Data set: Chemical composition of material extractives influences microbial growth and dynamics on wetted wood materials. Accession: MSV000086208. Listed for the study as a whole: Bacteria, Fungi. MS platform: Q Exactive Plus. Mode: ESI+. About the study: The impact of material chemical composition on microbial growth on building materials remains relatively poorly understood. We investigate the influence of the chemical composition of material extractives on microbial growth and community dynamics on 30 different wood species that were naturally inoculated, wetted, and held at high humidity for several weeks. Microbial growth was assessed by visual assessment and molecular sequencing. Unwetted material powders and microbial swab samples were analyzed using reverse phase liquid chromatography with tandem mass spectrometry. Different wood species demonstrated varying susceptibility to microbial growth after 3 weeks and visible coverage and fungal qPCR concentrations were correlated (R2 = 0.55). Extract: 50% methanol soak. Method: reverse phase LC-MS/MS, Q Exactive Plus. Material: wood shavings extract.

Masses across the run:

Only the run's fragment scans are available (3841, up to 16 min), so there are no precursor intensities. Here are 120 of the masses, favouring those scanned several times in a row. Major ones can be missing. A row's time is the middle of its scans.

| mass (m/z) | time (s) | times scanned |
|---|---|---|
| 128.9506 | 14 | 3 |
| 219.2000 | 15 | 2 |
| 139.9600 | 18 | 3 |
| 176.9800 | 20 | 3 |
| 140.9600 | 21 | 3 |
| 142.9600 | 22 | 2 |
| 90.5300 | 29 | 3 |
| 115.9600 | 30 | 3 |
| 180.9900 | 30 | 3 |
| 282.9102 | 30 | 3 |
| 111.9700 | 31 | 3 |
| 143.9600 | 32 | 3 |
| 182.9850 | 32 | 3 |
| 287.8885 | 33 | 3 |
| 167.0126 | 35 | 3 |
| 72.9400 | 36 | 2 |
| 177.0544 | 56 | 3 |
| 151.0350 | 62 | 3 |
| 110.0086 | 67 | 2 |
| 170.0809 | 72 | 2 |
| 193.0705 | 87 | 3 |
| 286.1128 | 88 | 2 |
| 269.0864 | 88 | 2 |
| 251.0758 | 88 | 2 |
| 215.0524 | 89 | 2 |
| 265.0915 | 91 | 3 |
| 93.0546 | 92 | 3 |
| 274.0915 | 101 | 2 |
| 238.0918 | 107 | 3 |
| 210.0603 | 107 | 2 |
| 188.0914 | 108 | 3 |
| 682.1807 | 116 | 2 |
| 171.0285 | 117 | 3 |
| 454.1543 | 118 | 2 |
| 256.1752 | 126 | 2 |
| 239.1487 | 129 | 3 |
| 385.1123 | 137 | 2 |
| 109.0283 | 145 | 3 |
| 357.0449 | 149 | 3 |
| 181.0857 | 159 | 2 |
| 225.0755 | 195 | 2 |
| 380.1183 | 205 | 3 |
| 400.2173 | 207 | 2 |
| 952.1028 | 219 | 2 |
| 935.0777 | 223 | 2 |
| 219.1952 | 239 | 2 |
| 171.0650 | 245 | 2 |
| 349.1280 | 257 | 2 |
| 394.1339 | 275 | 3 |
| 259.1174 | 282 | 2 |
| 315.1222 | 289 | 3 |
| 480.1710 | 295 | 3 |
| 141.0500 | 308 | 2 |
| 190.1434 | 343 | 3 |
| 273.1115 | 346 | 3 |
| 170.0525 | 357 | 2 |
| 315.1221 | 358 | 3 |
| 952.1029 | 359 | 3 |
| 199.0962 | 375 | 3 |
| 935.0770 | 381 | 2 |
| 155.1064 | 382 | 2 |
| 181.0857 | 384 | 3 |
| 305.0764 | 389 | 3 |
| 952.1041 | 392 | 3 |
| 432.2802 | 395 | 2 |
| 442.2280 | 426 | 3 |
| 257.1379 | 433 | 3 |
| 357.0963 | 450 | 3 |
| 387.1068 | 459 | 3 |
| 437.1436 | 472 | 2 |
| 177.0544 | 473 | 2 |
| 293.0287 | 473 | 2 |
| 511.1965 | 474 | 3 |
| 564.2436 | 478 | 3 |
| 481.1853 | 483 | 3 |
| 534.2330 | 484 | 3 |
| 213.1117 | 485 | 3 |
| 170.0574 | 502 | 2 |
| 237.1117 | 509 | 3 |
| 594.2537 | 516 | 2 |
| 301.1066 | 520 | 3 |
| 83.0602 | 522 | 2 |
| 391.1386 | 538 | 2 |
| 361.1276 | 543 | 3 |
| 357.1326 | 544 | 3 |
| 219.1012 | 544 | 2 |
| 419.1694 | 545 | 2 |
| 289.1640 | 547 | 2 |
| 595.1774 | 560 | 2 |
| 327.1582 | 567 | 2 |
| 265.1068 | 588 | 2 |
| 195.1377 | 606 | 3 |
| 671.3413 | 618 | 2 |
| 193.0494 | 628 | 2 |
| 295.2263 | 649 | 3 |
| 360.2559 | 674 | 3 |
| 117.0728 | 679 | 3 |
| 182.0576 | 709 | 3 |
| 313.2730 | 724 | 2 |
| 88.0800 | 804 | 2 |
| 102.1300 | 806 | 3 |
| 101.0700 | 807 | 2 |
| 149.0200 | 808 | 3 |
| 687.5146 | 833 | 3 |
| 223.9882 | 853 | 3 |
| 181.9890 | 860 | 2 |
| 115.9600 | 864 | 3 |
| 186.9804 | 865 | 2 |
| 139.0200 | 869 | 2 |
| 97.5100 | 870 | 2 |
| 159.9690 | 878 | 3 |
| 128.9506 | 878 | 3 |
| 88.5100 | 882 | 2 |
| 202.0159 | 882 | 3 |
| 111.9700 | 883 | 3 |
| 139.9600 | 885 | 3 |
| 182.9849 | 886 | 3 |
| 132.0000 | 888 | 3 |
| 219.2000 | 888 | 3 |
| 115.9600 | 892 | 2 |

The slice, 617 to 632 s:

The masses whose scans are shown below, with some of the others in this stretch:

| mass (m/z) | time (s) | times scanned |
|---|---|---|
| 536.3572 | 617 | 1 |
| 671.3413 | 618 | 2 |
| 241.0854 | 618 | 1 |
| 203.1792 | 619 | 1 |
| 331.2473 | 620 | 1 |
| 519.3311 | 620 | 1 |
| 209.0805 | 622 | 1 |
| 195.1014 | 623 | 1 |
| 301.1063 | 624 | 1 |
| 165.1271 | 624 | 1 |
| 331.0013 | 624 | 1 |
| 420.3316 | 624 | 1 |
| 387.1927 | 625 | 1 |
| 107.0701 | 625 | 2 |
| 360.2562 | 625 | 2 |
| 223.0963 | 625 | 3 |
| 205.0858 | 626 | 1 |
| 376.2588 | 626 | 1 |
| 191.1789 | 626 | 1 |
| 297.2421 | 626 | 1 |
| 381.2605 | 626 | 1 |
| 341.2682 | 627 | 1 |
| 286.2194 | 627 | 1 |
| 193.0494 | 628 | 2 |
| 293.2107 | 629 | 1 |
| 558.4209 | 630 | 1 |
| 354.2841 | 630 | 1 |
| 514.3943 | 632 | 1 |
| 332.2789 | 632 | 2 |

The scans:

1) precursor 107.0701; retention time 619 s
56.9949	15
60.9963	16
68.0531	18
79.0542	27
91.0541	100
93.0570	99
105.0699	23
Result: Composition C4H11O3+; not identified further. A better scan would help confirm this.

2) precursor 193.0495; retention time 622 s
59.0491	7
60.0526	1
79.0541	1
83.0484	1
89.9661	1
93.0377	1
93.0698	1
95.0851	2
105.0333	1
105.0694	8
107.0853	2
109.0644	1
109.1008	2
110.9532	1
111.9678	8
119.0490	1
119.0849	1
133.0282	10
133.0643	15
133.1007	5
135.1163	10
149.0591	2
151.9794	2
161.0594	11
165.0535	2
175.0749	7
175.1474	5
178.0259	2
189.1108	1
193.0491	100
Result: Composition C10H9O4+; not identified further.

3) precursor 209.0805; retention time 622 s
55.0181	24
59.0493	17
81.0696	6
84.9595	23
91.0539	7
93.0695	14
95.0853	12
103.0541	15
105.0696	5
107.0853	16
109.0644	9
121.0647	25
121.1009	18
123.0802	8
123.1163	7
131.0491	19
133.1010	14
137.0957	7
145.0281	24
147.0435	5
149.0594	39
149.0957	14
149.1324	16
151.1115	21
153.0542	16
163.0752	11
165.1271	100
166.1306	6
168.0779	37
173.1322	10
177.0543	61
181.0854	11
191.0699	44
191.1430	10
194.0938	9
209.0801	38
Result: Composition C11H13O4+; not identified further. Estimated probability 1.00.
Peaks:
209.0801 = precursor
191.0699 = C11H11O3+ (loss of H2O)
181.0854 = C10H13O3+ (loss of CO)
177.0543 = C10H9O3+ (loss of CH4O)
168.0779 = C9H12O3+•
163.0752 = C10H11O2+ (loss of CH2O2)
153.0542 = C8H9O3+ (loss of C3H4O)
149.0594 = C9H9O2+ (loss of C2H4O2)
147.0435 = C9H7O2+ (loss of C2H6O2)
145.0281 = C9H5O2+
137.0957 = C9H13O+ (loss of C2O3)
131.0491 = C9H7O+ (loss of C2H6O3)
123.0802 = C8H11O+ (loss of C3H2O3)
121.1009 = C9H13+ (loss of C2O4)
121.0647 = C8H9O+ (loss of C3H4O3)
109.0644 = C7H9O+
107.0853 = C8H11+
105.0696 = C8H9+
103.0541 = C8H7+
95.0853 = C7H11+
93.0695 = C7H9+
91.0539 = C7H7+
81.0696 = C6H9+
59.0493 = C3H7O+
55.0181 = C3H3O+

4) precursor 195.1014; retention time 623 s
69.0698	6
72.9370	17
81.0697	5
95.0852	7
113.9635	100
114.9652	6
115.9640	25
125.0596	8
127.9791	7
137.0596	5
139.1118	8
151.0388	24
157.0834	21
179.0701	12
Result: Tentative composition C11H15O3+. Much of the strong signal is not assigned to this ion.

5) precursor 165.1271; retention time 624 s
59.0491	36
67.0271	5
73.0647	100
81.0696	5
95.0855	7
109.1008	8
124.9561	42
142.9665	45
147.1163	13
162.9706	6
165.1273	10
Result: Ion C11H17O+, likely [M+H]+ of C11H16O; structure open. Estimated probability 0.93.
Peaks:
165.1273 = precursor
147.1163 = C11H15+ (loss of H2O)
109.1008 = C8H13+ (loss of C3H4O)
95.0855 = C7H11+ (loss of C4H6O)
81.0696 = C6H9+ (loss of C5H8O)
73.0647 = C4H9O+ (loss of C7H8)
59.0491 = C3H7O+

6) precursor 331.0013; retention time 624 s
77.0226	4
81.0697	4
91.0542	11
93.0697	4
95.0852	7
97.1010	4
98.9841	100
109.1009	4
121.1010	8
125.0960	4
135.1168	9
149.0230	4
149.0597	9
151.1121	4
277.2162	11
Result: By mass alone: 121.1010 C9H13+, 95.0852 C7H11+, 91.0542 C7H7+.

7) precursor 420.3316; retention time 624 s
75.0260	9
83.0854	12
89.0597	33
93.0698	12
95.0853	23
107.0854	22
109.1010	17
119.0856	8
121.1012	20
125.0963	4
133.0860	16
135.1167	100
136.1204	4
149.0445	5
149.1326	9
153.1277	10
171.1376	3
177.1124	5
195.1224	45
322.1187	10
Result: Ion C22H46NO6+, likely [M+NH4]+ of C22H42O6; structure open. Estimated probability 0.89.
Peaks:
195.1224 = C8H19O5+
153.1277 = C10H17O+
149.1326 = C11H17+
149.0445 = C5H9O5+
135.1167 = C10H15+
125.0963 = C8H13O+
121.1012 = C9H13+
119.0856 = C9H11+
109.1010 = C8H13+
107.0854 = C8H11+
95.0853 = C7H11+
93.0698 = C7H9+
83.0854 = C6H11+

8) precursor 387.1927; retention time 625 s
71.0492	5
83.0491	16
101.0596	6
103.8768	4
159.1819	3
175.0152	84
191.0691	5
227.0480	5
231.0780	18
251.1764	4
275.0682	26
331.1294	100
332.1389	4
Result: Neutral losses: C4H8 to 331.1294. By mass alone: 71.0492 C4H7O+. Candidate ion formulas, none certain: C24H28NaO3+ 0.20.

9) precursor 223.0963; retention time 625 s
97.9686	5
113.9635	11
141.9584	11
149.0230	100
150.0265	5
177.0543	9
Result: Tentatively Diethyl phthalate, CCOC(=O)c1ccccc1C(=O)OCC (C12H14O4, [M+H]+). Estimated probability 0.58. Likely class: Benzene and substituted derivatives.
Peaks:
177.0543 = C10H9O3+ (loss of C2H6O)
149.0230 = C8H5O3+ (loss of C4H10O)
Structure candidates for C12H14O4 [M+H]+, most likely first:
Diethyl phthalate, CCOC(=O)c1ccccc1C(=O)OCC, p=0.58
something else, p=0.42

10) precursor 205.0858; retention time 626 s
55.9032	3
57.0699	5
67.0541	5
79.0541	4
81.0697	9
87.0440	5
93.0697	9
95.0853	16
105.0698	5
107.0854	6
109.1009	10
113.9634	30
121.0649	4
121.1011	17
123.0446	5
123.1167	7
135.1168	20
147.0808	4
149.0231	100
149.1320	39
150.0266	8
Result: Tentatively Monobutyl phthalate, CCCCOC(=O)c1ccccc1C(=O)O (C12H14O4, [M+H-H2O]+). Estimated probability 0.55. Likely class: Benzene and substituted derivatives.
Peaks:
149.0231 = C8H5O3+ (loss of C4H8)
147.0808 = C10H11O+ (loss of C2H2O2)
123.0446 = C7H7O2+ (loss of C5H6O)
121.1011 = C9H13+ (loss of C3O3)
121.0649 = C8H9O+ (loss of C4H4O2)
107.0854 = C8H11+ (loss of C4H2O3)
105.0698 = C8H9+
93.0697 = C7H9+
87.0440 = C4H7O2+
81.0697 = C6H9+
67.0541 = C5H7+
57.0699 = C4H9+
Structure candidates for C12H14O4 [M+H-H2O]+, most likely first:
Monobutyl phthalate, CCCCOC(=O)c1ccccc1C(=O)O, p=0.55
something else, p=0.45

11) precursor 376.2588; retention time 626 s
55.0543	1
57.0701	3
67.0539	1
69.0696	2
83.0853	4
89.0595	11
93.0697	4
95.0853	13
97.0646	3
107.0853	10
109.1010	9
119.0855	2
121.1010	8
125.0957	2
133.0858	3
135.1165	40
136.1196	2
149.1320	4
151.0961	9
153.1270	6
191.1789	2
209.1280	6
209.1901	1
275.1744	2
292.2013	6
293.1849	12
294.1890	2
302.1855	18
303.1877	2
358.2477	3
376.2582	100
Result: Ion C21H34N3O3+, likely [M+H]+ of C21H33N3O3; structure open. Estimated probability 0.96.
Peaks:
376.2582 = precursor
358.2477 = C21H32N3O2+ (loss of H2O)
302.1855 = C17H24N3O2+ (loss of C4H10O)
293.1849 = C16H25N2O3+ (loss of C5H9N)
292.2013 = C16H26N3O2+ (loss of C5H8O)
275.1744 = C16H23N2O2+
209.1280 = C11H17N2O2+
191.1789 = C14H23+
153.1270 = C10H17O+
149.1320 = C11H17+
135.1165 = C10H15+
125.0957 = C8H13O+
121.1010 = C9H13+
119.0855 = C9H11+
109.1010 = C8H13+
107.0853 = C8H11+
97.0646 = C6H9O+
95.0853 = C7H11+
93.0697 = C7H9+
83.0853 = C6H11+
69.0696 = C5H9+
57.0701 = C4H9+
Structure candidates for C21H33N3O3 [M+H]+, most likely first:
CC(C)(C)C(=O)Nc1cc(NC(=O)C(C)(C)C)cc(NC(=O)C(C)(C)C)c1, p=0.39
N-[3,5-bis(2-methylbutanoylamino)phenyl]-2-methylbutanamide, CCC(C)C(=O)Nc1cc(NC(=O)C(C)CC)cc(NC(=O)C(C)CC)c1, p=0.05
something else, p=0.56

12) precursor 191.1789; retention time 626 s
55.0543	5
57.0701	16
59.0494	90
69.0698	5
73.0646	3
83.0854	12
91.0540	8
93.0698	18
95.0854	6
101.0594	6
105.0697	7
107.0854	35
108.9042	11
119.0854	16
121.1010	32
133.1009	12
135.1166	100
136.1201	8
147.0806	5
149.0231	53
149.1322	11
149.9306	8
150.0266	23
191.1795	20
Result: Composition C14H23+; not identified further. May be an in-source fragment. Estimated probability 0.94.
Peaks:
191.1795 = precursor
149.1322 = C11H17+ (loss of C3H6)
135.1166 = C10H15+ (loss of C4H8)
133.1009 = C10H13+ (loss of C4H10)
121.1010 = C9H13+ (loss of C5H10)
119.0854 = C9H11+ (loss of C5H12)
107.0854 = C8H11+ (loss of C6H12)
105.0697 = C8H9+ (loss of C6H14)
95.0854 = C7H11+ (loss of C7H12)
93.0698 = C7H9+ (loss of C7H14)
91.0540 = C7H7+
83.0854 = C6H11+
69.0698 = C5H9+
57.0701 = C4H9+
55.0543 = C4H7+

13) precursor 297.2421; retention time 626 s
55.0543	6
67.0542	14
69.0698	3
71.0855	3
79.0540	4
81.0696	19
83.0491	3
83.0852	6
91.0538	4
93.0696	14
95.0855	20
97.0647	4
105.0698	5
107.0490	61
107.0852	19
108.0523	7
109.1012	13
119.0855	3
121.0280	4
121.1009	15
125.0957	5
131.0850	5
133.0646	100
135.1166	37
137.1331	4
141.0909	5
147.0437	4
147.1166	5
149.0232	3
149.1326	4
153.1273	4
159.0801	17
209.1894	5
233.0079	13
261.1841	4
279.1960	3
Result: Ion C18H33O3+, likely [M+H]+ of C18H32O3; structure open. Estimated probability 0.85.
Peaks:
209.1894 = C14H25O+ (loss of C4H8O2)
153.1273 = C10H17O+
147.1166 = C11H15+
141.0909 = C8H13O2+
135.1166 = C10H15+
133.0646 = C9H9O+
131.0850 = C10H11+
125.0957 = C8H13O+
121.1009 = C9H13+
109.1012 = C8H13+
107.0852 = C8H11+
107.0490 = C7H7O+
105.0698 = C8H9+
95.0855 = C7H11+
93.0696 = C7H9+
91.0538 = C7H7+
83.0852 = C6H11+
81.0696 = C6H9+
79.0540 = C6H7+
67.0542 = C5H7+
55.0543 = C4H7+

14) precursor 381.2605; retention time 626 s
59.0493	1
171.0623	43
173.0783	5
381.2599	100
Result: Ion C20H38NaO5+, likely [M+Na]+ of C20H38O5; structure open. Another ion of the same compound would help confirm this. Estimated probability 0.70.
Peaks:
381.2599 = precursor
173.0783 = C6H14NaO4+
171.0623 = C6H12NaO4+

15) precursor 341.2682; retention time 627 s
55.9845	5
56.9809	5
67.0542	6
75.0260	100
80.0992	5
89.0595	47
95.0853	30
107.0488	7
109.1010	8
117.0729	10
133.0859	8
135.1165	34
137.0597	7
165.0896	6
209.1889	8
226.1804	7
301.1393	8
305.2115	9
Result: Ion C20H37O4+, likely [M+H]+ of C20H36O4; structure open. Estimated probability 0.73.
Peaks:
209.1889 = C14H25O+
137.0597 = C8H9O2+
135.1165 = C10H15+
109.1010 = C8H13+
107.0488 = C7H7O+
95.0853 = C7H11+
67.0542 = C5H7+

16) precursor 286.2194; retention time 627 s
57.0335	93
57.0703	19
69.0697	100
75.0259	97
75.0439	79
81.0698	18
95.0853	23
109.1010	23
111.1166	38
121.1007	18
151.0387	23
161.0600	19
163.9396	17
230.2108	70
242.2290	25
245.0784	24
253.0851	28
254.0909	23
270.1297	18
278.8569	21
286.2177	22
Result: Neutral losses: CO2 to 242.2290. By mass alone: 111.1166 C8H15+, 109.1010 C8H13+, 95.0853 C7H11+, 81.0698 C6H9+, 75.0439 C3H7O2+, 69.0697 C5H9+, 57.0703 C4H9+, 57.0335 C3H5O+. Candidate ion formulas, none certain: C16H32NOS+ 0.09.

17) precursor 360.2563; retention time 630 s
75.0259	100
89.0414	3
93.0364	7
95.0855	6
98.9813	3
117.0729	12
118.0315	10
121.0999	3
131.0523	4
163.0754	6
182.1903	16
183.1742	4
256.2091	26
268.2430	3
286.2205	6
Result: Candidate ion formulas, none certain: C19H38NO3S+ 0.80. The first would be C19H37NO3S as [M+H]+. Assuming C19H38NO3S+: assigned ions: 286.2205 C16H32NOS+, 256.2091 C15H30NS+, 182.1903 C12H24N+, 163.0754 C10H11O2+, 118.0315 C4H8NOS+, 117.0729 C6H13S+, 95.0855 C7H11+, 93.0364 C3H9OS+, 75.0259 C3H7S+.

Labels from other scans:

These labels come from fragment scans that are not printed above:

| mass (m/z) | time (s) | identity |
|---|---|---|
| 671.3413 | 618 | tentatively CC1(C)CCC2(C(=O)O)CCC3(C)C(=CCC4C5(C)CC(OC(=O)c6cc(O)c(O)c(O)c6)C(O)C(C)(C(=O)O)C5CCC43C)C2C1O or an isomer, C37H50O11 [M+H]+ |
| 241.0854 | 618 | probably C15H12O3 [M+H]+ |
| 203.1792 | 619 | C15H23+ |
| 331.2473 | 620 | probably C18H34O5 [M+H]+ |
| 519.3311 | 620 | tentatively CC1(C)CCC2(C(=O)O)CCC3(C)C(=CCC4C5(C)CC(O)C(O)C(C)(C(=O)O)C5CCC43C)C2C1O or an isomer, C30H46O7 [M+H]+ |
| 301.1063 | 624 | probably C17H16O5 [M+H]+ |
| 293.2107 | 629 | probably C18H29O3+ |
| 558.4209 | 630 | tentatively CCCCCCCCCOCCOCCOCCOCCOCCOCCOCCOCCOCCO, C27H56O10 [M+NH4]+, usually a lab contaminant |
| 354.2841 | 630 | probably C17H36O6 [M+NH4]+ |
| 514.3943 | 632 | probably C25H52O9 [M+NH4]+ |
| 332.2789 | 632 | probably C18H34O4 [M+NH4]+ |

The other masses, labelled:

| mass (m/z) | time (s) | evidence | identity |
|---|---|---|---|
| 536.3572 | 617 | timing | probably [M+NH4]+ of the molecule that gives 519.3311 (C30H46O7) |
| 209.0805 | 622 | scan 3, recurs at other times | C11H13O4+ (perhaps background, or a peak's tail) |
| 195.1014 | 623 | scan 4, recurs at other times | tentatively C11H15O3+ (the spectrum may be mixed) (perhaps background, or a peak's tail) |
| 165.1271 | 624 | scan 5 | probably C11H16O [M+H]+ |
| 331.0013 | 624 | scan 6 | unassigned |
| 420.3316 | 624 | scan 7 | probably C22H42O6 [M+NH4]+ |
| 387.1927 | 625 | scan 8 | unassigned |
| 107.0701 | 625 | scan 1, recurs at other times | probably C4H11O3+ (perhaps background, or a peak's tail) |
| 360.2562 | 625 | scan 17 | unassigned |
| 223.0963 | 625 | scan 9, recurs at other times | tentatively Diethyl phthalate, C12H14O4 [M+H]+, usually a lab contaminant (perhaps background, or a peak's tail) |
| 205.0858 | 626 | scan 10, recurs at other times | tentatively Monobutyl phthalate, C12H14O4 [M+H-H2O]+, usually a lab contaminant (perhaps background, or a peak's tail) |
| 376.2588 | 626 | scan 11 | probably C21H33N3O3 [M+H]+ |
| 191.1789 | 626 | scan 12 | probably C14H23+ |
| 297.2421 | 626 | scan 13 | probably C18H32O3 [M+H]+ |
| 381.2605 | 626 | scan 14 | probably C20H38O5 [M+Na]+ |
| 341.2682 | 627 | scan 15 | probably C20H36O4 [M+H]+ |
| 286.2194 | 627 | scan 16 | unassigned |
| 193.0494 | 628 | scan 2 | probably C10H9O4+ |

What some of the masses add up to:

- At 620 s, 2 masses probably come from one molecule, tentatively CC1(C)CCC2(C(=O)O)CCC3(C)C(=CCC4C5(C)CC(O)C(O)C(C)(C(=O)O)C5CCC43C)C2C1O or an isomer (C30H46O7): 519.3311 [M+H]+ and 536.3572 [M+NH4]+.